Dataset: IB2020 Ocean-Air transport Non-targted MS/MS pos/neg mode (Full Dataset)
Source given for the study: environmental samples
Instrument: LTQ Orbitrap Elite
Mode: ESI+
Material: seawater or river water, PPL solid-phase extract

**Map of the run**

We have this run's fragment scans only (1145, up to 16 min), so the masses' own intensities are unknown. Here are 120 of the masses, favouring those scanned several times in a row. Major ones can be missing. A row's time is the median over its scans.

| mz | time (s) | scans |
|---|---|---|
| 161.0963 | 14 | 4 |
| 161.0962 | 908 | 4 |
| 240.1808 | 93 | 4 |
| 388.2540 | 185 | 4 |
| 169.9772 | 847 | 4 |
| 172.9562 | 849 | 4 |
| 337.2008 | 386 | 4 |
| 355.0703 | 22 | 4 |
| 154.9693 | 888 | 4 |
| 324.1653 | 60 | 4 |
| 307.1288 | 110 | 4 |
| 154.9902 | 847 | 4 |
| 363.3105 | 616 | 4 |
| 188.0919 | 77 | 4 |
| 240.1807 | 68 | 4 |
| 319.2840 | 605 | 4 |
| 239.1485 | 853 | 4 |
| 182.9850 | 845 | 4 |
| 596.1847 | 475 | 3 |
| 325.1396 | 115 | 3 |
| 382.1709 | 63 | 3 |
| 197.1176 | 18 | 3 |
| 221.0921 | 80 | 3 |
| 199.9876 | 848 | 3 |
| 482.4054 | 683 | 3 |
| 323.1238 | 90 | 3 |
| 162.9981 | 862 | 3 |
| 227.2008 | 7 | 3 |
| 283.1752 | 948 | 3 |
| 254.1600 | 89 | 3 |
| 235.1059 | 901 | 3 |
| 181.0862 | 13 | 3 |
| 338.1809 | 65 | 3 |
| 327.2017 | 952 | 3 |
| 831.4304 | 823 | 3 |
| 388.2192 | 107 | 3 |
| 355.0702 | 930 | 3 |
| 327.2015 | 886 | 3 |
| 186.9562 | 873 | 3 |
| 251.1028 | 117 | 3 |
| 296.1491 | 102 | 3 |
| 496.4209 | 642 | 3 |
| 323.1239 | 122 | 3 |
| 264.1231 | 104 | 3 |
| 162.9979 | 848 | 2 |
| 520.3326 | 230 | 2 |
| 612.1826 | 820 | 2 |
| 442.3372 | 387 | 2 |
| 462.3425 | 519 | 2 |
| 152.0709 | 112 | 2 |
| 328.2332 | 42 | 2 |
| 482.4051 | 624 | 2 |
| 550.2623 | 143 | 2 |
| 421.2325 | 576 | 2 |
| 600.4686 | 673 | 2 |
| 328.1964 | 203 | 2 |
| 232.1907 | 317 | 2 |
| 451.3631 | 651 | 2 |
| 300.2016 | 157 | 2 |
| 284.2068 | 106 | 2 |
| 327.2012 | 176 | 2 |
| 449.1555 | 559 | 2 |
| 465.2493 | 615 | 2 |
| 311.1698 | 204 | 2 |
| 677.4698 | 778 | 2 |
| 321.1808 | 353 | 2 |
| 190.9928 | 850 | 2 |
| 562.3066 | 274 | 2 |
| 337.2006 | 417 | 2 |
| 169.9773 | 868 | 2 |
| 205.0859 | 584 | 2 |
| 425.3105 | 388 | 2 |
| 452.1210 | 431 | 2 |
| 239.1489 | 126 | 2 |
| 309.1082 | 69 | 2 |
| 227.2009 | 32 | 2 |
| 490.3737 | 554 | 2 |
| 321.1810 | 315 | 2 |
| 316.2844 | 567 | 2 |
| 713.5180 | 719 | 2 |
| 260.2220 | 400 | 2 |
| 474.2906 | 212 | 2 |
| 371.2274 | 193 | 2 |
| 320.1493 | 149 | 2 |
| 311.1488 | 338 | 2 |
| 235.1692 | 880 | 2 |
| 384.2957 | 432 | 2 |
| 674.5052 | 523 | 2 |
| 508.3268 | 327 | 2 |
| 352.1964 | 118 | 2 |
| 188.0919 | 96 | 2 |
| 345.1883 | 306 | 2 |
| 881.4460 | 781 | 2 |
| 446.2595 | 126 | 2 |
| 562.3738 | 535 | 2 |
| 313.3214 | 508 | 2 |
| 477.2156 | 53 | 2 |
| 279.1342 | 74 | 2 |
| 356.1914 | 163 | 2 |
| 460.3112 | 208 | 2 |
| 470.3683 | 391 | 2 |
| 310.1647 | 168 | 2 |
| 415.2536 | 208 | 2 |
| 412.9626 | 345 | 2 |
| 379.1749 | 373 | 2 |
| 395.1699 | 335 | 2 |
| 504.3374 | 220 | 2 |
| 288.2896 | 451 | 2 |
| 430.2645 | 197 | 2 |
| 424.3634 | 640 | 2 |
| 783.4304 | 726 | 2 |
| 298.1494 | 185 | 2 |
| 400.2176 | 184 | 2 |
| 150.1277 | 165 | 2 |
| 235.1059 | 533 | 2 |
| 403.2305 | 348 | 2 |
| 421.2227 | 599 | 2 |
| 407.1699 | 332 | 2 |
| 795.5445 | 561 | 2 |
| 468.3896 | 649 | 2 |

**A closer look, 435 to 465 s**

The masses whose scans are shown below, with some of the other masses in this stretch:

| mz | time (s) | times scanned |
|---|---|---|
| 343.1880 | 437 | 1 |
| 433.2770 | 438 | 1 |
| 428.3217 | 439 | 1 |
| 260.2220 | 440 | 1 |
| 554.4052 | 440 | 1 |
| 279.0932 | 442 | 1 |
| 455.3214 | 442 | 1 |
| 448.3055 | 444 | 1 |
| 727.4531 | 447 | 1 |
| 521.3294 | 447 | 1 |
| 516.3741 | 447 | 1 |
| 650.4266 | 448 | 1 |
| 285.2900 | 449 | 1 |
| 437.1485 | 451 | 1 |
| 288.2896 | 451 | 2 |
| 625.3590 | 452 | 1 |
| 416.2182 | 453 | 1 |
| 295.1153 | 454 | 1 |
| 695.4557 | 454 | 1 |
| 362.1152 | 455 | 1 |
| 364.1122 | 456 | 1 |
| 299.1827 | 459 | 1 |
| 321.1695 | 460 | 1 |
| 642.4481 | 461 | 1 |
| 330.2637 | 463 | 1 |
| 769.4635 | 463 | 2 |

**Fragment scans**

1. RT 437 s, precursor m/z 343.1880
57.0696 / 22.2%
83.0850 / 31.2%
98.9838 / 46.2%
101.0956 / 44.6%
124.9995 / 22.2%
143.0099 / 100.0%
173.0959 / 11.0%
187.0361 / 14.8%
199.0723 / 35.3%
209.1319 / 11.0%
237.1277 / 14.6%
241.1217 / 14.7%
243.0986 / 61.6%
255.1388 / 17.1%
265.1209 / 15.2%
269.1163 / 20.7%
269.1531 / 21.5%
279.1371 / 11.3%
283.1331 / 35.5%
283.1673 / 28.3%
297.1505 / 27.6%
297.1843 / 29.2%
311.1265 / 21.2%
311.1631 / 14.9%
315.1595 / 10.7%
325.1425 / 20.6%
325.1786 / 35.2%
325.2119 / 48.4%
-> Tentatively bis(2-butoxyethyl) 2-hydroxyethyl phosphate, CCCCOCCOP(=O)(OCCO)OCCOCCCC (C14H31O7P, [M+H]+).

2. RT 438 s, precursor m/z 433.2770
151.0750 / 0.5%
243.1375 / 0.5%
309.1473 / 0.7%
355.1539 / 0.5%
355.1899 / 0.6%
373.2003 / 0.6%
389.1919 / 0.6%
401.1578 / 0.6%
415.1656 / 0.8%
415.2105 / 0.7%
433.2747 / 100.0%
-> Tentative composition C20H42NaO8+. Another ion of the same compound would help confirm this.

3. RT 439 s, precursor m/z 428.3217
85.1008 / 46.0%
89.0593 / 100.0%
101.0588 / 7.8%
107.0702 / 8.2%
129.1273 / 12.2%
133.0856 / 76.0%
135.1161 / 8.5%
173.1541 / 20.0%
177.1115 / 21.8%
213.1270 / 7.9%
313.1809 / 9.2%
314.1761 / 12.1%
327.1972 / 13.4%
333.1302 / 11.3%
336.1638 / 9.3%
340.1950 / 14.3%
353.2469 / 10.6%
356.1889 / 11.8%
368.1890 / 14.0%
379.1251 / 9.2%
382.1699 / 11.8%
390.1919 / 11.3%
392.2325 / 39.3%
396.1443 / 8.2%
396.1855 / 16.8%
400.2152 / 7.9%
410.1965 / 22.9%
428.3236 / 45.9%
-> C20H46NO8+; most likely C20H42O8 as [M+NH4]+. No structure assigned. Estimated probability 0.76.
Peak assignments: 85.1008 C6H13+ | 89.0593 C4H9O2+ | 101.0588 C5H9O2+ | 107.0702 C4H11O3+ | 129.1273 C8H17O+ | 133.0856 C6H13O3+ | 135.1161 C10H15+ | 177.1115 C8H17O4+ | 213.1270 C15H17O+ | 428.3236 precursor
Ranked candidates for C20H42O8 [M+NH4]+: CCCCCCOCCOCCOCCOCCOCCOCCOCCO (18%) | CCC(C)CCOCCOCCOCCOCCOCCOCCOCCO (7%) | CC(C)(C)CCOCCOCCOCCOCCOCCOCCOCCO (4%) | none of these (71%)

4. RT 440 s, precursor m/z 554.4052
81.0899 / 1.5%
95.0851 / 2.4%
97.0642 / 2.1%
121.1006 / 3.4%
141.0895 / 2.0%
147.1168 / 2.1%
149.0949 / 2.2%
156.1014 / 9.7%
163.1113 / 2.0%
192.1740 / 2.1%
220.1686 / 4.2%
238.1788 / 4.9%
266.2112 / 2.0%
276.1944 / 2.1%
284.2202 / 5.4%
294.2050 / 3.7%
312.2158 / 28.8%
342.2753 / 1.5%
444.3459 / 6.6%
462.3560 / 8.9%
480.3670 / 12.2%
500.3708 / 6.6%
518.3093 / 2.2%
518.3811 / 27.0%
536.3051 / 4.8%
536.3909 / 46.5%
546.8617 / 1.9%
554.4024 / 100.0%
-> The ion is C31H56NO7+. Estimated probability 0.91.
Peak assignments: 95.0851 C7H11+ | 97.0642 C6H9O+ | 121.1006 C9H13+ | 141.0895 C8H13O2+ | 147.1168 C11H15+ | 149.0949 C10H13O+ | 156.1014 C8H14NO2+ | 163.1113 C11H15O+ | 192.1740 C13H22N+ | 220.1686 C14H22NO+ | 238.1788 C14H24NO2+ | 266.2112 C16H28NO2+ | 276.1944 C17H26NO2+ | 284.2202 C16H30NO3+ | 294.2050 C17H28NO3+ | 312.2158 C17H30NO4+ | 444.3459 C28H46NO3+ | 462.3560 C28H48NO4+ (C3H8O3 lost) | 480.3670 C28H50NO5+ (C3H6O2 lost) | 500.3708 C31H50NO4+ (3 H2O lost) | 518.3811 C31H52NO5+ (2 H2O lost) | 554.4024 precursor

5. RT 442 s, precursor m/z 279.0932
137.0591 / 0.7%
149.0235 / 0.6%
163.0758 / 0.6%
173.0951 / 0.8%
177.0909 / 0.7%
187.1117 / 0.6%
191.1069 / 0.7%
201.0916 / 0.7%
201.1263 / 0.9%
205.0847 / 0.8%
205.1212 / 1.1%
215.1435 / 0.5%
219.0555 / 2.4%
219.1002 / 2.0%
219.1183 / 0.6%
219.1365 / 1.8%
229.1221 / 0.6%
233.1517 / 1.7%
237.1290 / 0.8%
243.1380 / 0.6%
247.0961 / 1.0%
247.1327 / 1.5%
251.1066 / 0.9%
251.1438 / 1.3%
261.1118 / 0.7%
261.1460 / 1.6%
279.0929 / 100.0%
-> Tentative composition C18H16OP+. This spectrum alone may not be enough to confirm it.

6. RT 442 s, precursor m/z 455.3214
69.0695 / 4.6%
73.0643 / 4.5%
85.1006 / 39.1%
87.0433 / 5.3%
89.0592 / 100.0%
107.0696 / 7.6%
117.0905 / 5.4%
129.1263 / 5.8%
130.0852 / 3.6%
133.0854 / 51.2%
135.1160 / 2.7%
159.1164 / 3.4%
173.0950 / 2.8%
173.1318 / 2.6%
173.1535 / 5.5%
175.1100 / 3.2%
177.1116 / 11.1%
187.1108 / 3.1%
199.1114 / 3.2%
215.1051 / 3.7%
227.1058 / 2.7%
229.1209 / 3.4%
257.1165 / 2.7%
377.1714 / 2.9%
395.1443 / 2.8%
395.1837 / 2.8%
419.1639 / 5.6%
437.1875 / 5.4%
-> C22H47O9+; most likely C22H46O9 as [M+H]+. No structure assigned. Estimated probability 0.95. Class: Organooxygen compounds.
Peak assignments: 69.0695 C5H9+ | 73.0643 C4H9O+ | 85.1006 C6H13+ | 87.0433 C4H7O2+ | 89.0592 C4H9O2+ | 107.0696 C4H11O3+ | 117.0905 C6H13O2+ | 129.1263 C8H17O+ | 133.0854 C6H13O3+ | 173.1535 C10H21O2+ | 177.1116 C8H17O4+
Ranked candidates for C22H46O9 [M+H]+: CCCCCCOCCOCCOCCOCCOCCOCCOCCOCCO (16%) | CCC(C)CCOCCOCCOCCOCCOCCOCCOCCOCCO (4%) | none of these (80%)

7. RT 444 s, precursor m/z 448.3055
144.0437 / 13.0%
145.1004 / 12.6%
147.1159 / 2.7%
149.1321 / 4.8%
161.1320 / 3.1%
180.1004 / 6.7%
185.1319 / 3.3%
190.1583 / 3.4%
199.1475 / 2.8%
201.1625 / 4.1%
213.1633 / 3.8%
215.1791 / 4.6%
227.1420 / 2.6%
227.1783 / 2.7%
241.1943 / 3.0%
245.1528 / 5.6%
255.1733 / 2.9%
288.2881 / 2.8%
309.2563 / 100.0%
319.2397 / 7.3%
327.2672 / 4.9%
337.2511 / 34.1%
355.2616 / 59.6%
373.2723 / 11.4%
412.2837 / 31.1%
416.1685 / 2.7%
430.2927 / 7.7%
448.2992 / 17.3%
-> The ion is C26H42NO5+. Estimated probability 1.00. Class: Steroids and steroid derivatives.
Peak assignments: 144.0437 C9H6NO+ | 145.1004 C11H13+ | 149.1321 C11H17+ | 180.1004 C10H14NO2+ | 201.1625 C15H21+ | 215.1791 C16H23+ | 245.1528 C16H21O2+ | 309.2563 C23H33+ | 327.2672 C23H35O+ | 337.2511 C24H33O+ | 355.2616 C24H35O2+ (C2H7NO3 lost) | 373.2723 C24H37O3+ (C2H5NO2 lost) | 412.2837 C26H38NO3+ (2 H2O lost) | 430.2927 C26H40NO4+ (H2O lost) | 448.2992 precursor

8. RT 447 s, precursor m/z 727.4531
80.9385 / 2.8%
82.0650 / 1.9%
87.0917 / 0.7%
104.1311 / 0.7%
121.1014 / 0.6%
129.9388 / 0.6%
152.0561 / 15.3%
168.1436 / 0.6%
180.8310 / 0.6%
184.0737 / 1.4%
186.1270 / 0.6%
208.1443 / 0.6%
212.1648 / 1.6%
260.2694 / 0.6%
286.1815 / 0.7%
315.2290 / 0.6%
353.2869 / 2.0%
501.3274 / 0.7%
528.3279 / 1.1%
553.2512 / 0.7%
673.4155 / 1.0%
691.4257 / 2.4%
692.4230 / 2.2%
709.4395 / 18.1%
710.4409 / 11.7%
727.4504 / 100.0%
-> Tentative composition C41H63N2O9+. A better scan would help confirm this.

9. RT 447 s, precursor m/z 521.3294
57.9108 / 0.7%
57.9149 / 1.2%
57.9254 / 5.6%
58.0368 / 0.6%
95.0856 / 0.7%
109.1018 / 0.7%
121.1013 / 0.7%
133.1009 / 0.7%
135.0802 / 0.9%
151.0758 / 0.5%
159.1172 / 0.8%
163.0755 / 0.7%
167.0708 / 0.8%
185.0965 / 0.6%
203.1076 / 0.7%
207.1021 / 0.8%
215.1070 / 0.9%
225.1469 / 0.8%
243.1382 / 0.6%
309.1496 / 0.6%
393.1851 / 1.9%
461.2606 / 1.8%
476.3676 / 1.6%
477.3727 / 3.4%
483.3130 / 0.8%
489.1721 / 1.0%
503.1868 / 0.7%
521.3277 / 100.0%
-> The ion is C24H50NaO10+. Another ion of the same compound would help confirm this.

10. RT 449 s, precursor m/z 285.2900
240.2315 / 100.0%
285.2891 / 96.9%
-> Tentatively N-[3-(Dimethylamino)propyl]dodecanamide, CCCCCCCCCCCC(=O)NCCCN(C)C or a related isomer (C17H36N2O, [M+H]+). Estimated probability 0.54.
Peak assignments: 240.2315 C15H30NO+ (C2H7N lost) | 285.2891 precursor
Ranked candidates for C17H36N2O [M+H]+: N-[3-(Dimethylamino)propyl]dodecanamide, CCCCCCCCCCCC(=O)NCCCN(C)C (47%) | N-[2-(dimethylamino)ethyl]tridecanamide, CCCCCCCCCCCCC(=O)NCCN(C)C (7%) | none of these (46%)

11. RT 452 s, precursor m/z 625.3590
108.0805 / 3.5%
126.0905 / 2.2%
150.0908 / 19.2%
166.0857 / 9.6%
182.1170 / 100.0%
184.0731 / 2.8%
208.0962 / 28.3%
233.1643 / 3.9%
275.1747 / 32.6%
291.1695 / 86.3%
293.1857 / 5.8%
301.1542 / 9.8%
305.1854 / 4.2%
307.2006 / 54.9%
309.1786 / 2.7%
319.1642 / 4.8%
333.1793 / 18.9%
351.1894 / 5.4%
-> Tentative composition C34H49N4O7+. Estimated probability 0.69.
Peak assignments: 150.0908 C9H12NO+ | 166.0857 C9H12NO2+ | 182.1170 C10H16NO2+ | 208.0962 C11H14NO3+ | 275.1747 C16H23N2O2+ | 291.1695 C16H23N2O3+ | 293.1857 C16H25N2O3+ | 301.1542 C17H21N2O3+ | 305.1854 C17H25N2O3+ | 307.2006 C17H27N2O3+ | 319.1642 C17H23N2O4+ | 333.1793 C18H25N2O4+ | 351.1894 C18H27N2O5+

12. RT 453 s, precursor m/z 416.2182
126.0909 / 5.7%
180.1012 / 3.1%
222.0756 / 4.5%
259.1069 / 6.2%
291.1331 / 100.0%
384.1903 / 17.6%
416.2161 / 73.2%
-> C22H30N3O5+; most likely C22H29N3O5 as [M+H]+. No structure assigned. Estimated probability 0.85.
Peak assignments: 126.0909 C7H12NO+ | 222.0756 C11H12NO4+ | 259.1069 C14H15N2O3+ | 291.1331 C15H19N2O4+ | 384.1903 C21H26N3O4+ (CH4O lost) | 416.2161 precursor

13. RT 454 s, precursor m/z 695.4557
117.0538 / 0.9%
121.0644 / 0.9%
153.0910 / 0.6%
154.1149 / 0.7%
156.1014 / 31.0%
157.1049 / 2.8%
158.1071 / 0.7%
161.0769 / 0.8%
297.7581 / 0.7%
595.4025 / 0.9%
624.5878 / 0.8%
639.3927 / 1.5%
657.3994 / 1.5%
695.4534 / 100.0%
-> Tentative composition C33H68NaO13+. Another ion of the same compound would help confirm this.

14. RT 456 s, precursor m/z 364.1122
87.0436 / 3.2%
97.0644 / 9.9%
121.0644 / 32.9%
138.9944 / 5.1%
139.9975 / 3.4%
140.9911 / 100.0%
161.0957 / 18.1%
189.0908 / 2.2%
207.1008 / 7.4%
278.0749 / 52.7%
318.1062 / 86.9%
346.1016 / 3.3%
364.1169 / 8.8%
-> Tentative composition C19H21ClNO4+. What was isolated is the M+2 isotope of that ion.

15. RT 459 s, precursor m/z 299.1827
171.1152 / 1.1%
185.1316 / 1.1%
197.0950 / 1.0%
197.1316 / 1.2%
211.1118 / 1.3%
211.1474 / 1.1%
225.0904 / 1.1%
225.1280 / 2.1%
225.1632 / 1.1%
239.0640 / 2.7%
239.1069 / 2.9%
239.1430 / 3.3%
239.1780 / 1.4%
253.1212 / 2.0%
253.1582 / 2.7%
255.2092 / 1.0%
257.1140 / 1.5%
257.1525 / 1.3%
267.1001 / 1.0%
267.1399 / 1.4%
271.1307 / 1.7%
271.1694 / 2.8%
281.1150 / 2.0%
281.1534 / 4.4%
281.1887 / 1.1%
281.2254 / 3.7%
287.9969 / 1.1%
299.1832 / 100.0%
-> Likely calcium adduct ion: CaC14H31N2S+. Estimated probability 0.62.

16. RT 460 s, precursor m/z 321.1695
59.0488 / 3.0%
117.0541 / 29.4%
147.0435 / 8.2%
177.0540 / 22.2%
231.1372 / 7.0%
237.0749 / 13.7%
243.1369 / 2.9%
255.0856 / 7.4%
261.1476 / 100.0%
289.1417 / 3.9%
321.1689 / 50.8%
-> C18H25O5+; most likely C18H24O5 as [M+H]+. No structure assigned. Estimated probability 0.89.
Peak assignments: 117.0541 C5H9O3+ | 147.0435 C9H7O2+ | 177.0540 C10H9O3+ | 231.1372 C15H19O2+ (C3H6O3 lost) | 237.0749 C12H13O5+ (C6H12 lost) | 261.1476 C16H21O3+ (C2H4O2 lost) | 321.1689 precursor

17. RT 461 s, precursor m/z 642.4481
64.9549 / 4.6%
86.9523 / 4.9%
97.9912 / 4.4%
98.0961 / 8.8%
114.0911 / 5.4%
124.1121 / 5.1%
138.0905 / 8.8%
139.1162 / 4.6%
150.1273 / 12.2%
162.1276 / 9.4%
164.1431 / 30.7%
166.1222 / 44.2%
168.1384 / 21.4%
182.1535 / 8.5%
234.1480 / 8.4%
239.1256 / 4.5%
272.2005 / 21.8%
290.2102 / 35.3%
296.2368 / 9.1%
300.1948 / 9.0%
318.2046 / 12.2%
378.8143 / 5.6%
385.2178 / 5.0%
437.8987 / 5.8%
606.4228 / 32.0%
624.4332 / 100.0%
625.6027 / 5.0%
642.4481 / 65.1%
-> Tentative composition C37H60N3O6+. Estimated probability 0.80.
Peak assignments: 98.0961 C6H12N+ | 114.0911 C6H12NO+ | 124.1121 C8H14N+ | 138.0905 C8H12NO+ | 150.1273 C10H16N+ | 162.1276 C11H16N+ | 164.1431 C11H18N+ | 166.1222 C10H16NO+ | 168.1384 C10H18NO+ | 182.1535 C11H20NO+ | 234.1480 C14H20NO2+ | 272.2005 C18H26NO+ | 290.2102 C18H28NO2+ | 296.2368 C21H30N+ | 300.1948 C19H26NO2+ | 318.2046 C19H28NO3+ | 606.4228 C37H56N3O4+ (2 H2O lost) | 624.4332 C37H58N3O5+ (H2O lost) | 642.4481 precursor

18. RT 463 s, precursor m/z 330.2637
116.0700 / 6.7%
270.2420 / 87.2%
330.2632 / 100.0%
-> C18H36NO4+; most likely C18H35NO4 as [M+H]+. No structure assigned. Estimated probability 0.97.
Peak assignments: 116.0700 C5H10NO2+ | 270.2420 C16H32NO2+ (C2H4O2 lost) | 330.2632 precursor

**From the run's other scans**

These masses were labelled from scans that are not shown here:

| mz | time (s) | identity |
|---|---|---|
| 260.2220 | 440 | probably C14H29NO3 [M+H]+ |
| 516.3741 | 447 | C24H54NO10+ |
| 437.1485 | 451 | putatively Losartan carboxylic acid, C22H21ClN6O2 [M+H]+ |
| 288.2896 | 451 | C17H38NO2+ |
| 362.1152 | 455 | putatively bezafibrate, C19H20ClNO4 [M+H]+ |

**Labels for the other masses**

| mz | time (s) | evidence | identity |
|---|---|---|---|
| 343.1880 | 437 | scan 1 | tentatively bis(2-butoxyethyl) 2-hydroxyethyl phosphate, C14H31O7P [M+H]+, usually a lab contaminant |
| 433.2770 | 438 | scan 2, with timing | probably [M+Na]+ of the molecule that gives 428.3217 (C20H42O8) |
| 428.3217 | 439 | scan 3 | probably C20H42O8 [M+NH4]+ |
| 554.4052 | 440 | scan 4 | C31H56NO7+ |
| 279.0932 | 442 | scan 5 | tentatively C18H16OP+ |
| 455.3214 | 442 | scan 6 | probably C22H46O9 [M+H]+ |
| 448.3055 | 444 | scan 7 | C26H42NO5+ |
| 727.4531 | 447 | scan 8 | tentatively C41H63N2O9+ |
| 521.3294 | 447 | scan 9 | probably C24H50NaO10+ |
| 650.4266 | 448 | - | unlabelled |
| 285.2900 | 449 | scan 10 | tentatively N-[3-(Dimethylamino)propyl]dodecanamide or an isomer, C17H36N2O [M+H]+, usually a lab contaminant |
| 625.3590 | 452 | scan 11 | tentatively C34H49N4O7+ |
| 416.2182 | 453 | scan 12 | probably C22H29N3O5 [M+H]+ |
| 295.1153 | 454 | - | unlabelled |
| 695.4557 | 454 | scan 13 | tentatively C33H68NaO13+ |
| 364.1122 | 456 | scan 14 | perhaps an isotope peak of C19H21ClNO4+ |
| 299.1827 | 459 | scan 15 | probably a calcium adduct ion |
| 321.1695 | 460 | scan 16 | probably C18H24O5 [M+H]+ |
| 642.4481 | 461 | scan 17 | tentatively C37H60N3O6+ |
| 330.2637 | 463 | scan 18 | probably C18H35NO4 [M+H]+ |
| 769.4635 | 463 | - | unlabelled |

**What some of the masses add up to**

- At 439 s, 2 masses probably come from one molecule, C20H42O8: 428.3217 [M+NH4]+ and 433.2770 [M+Na]+.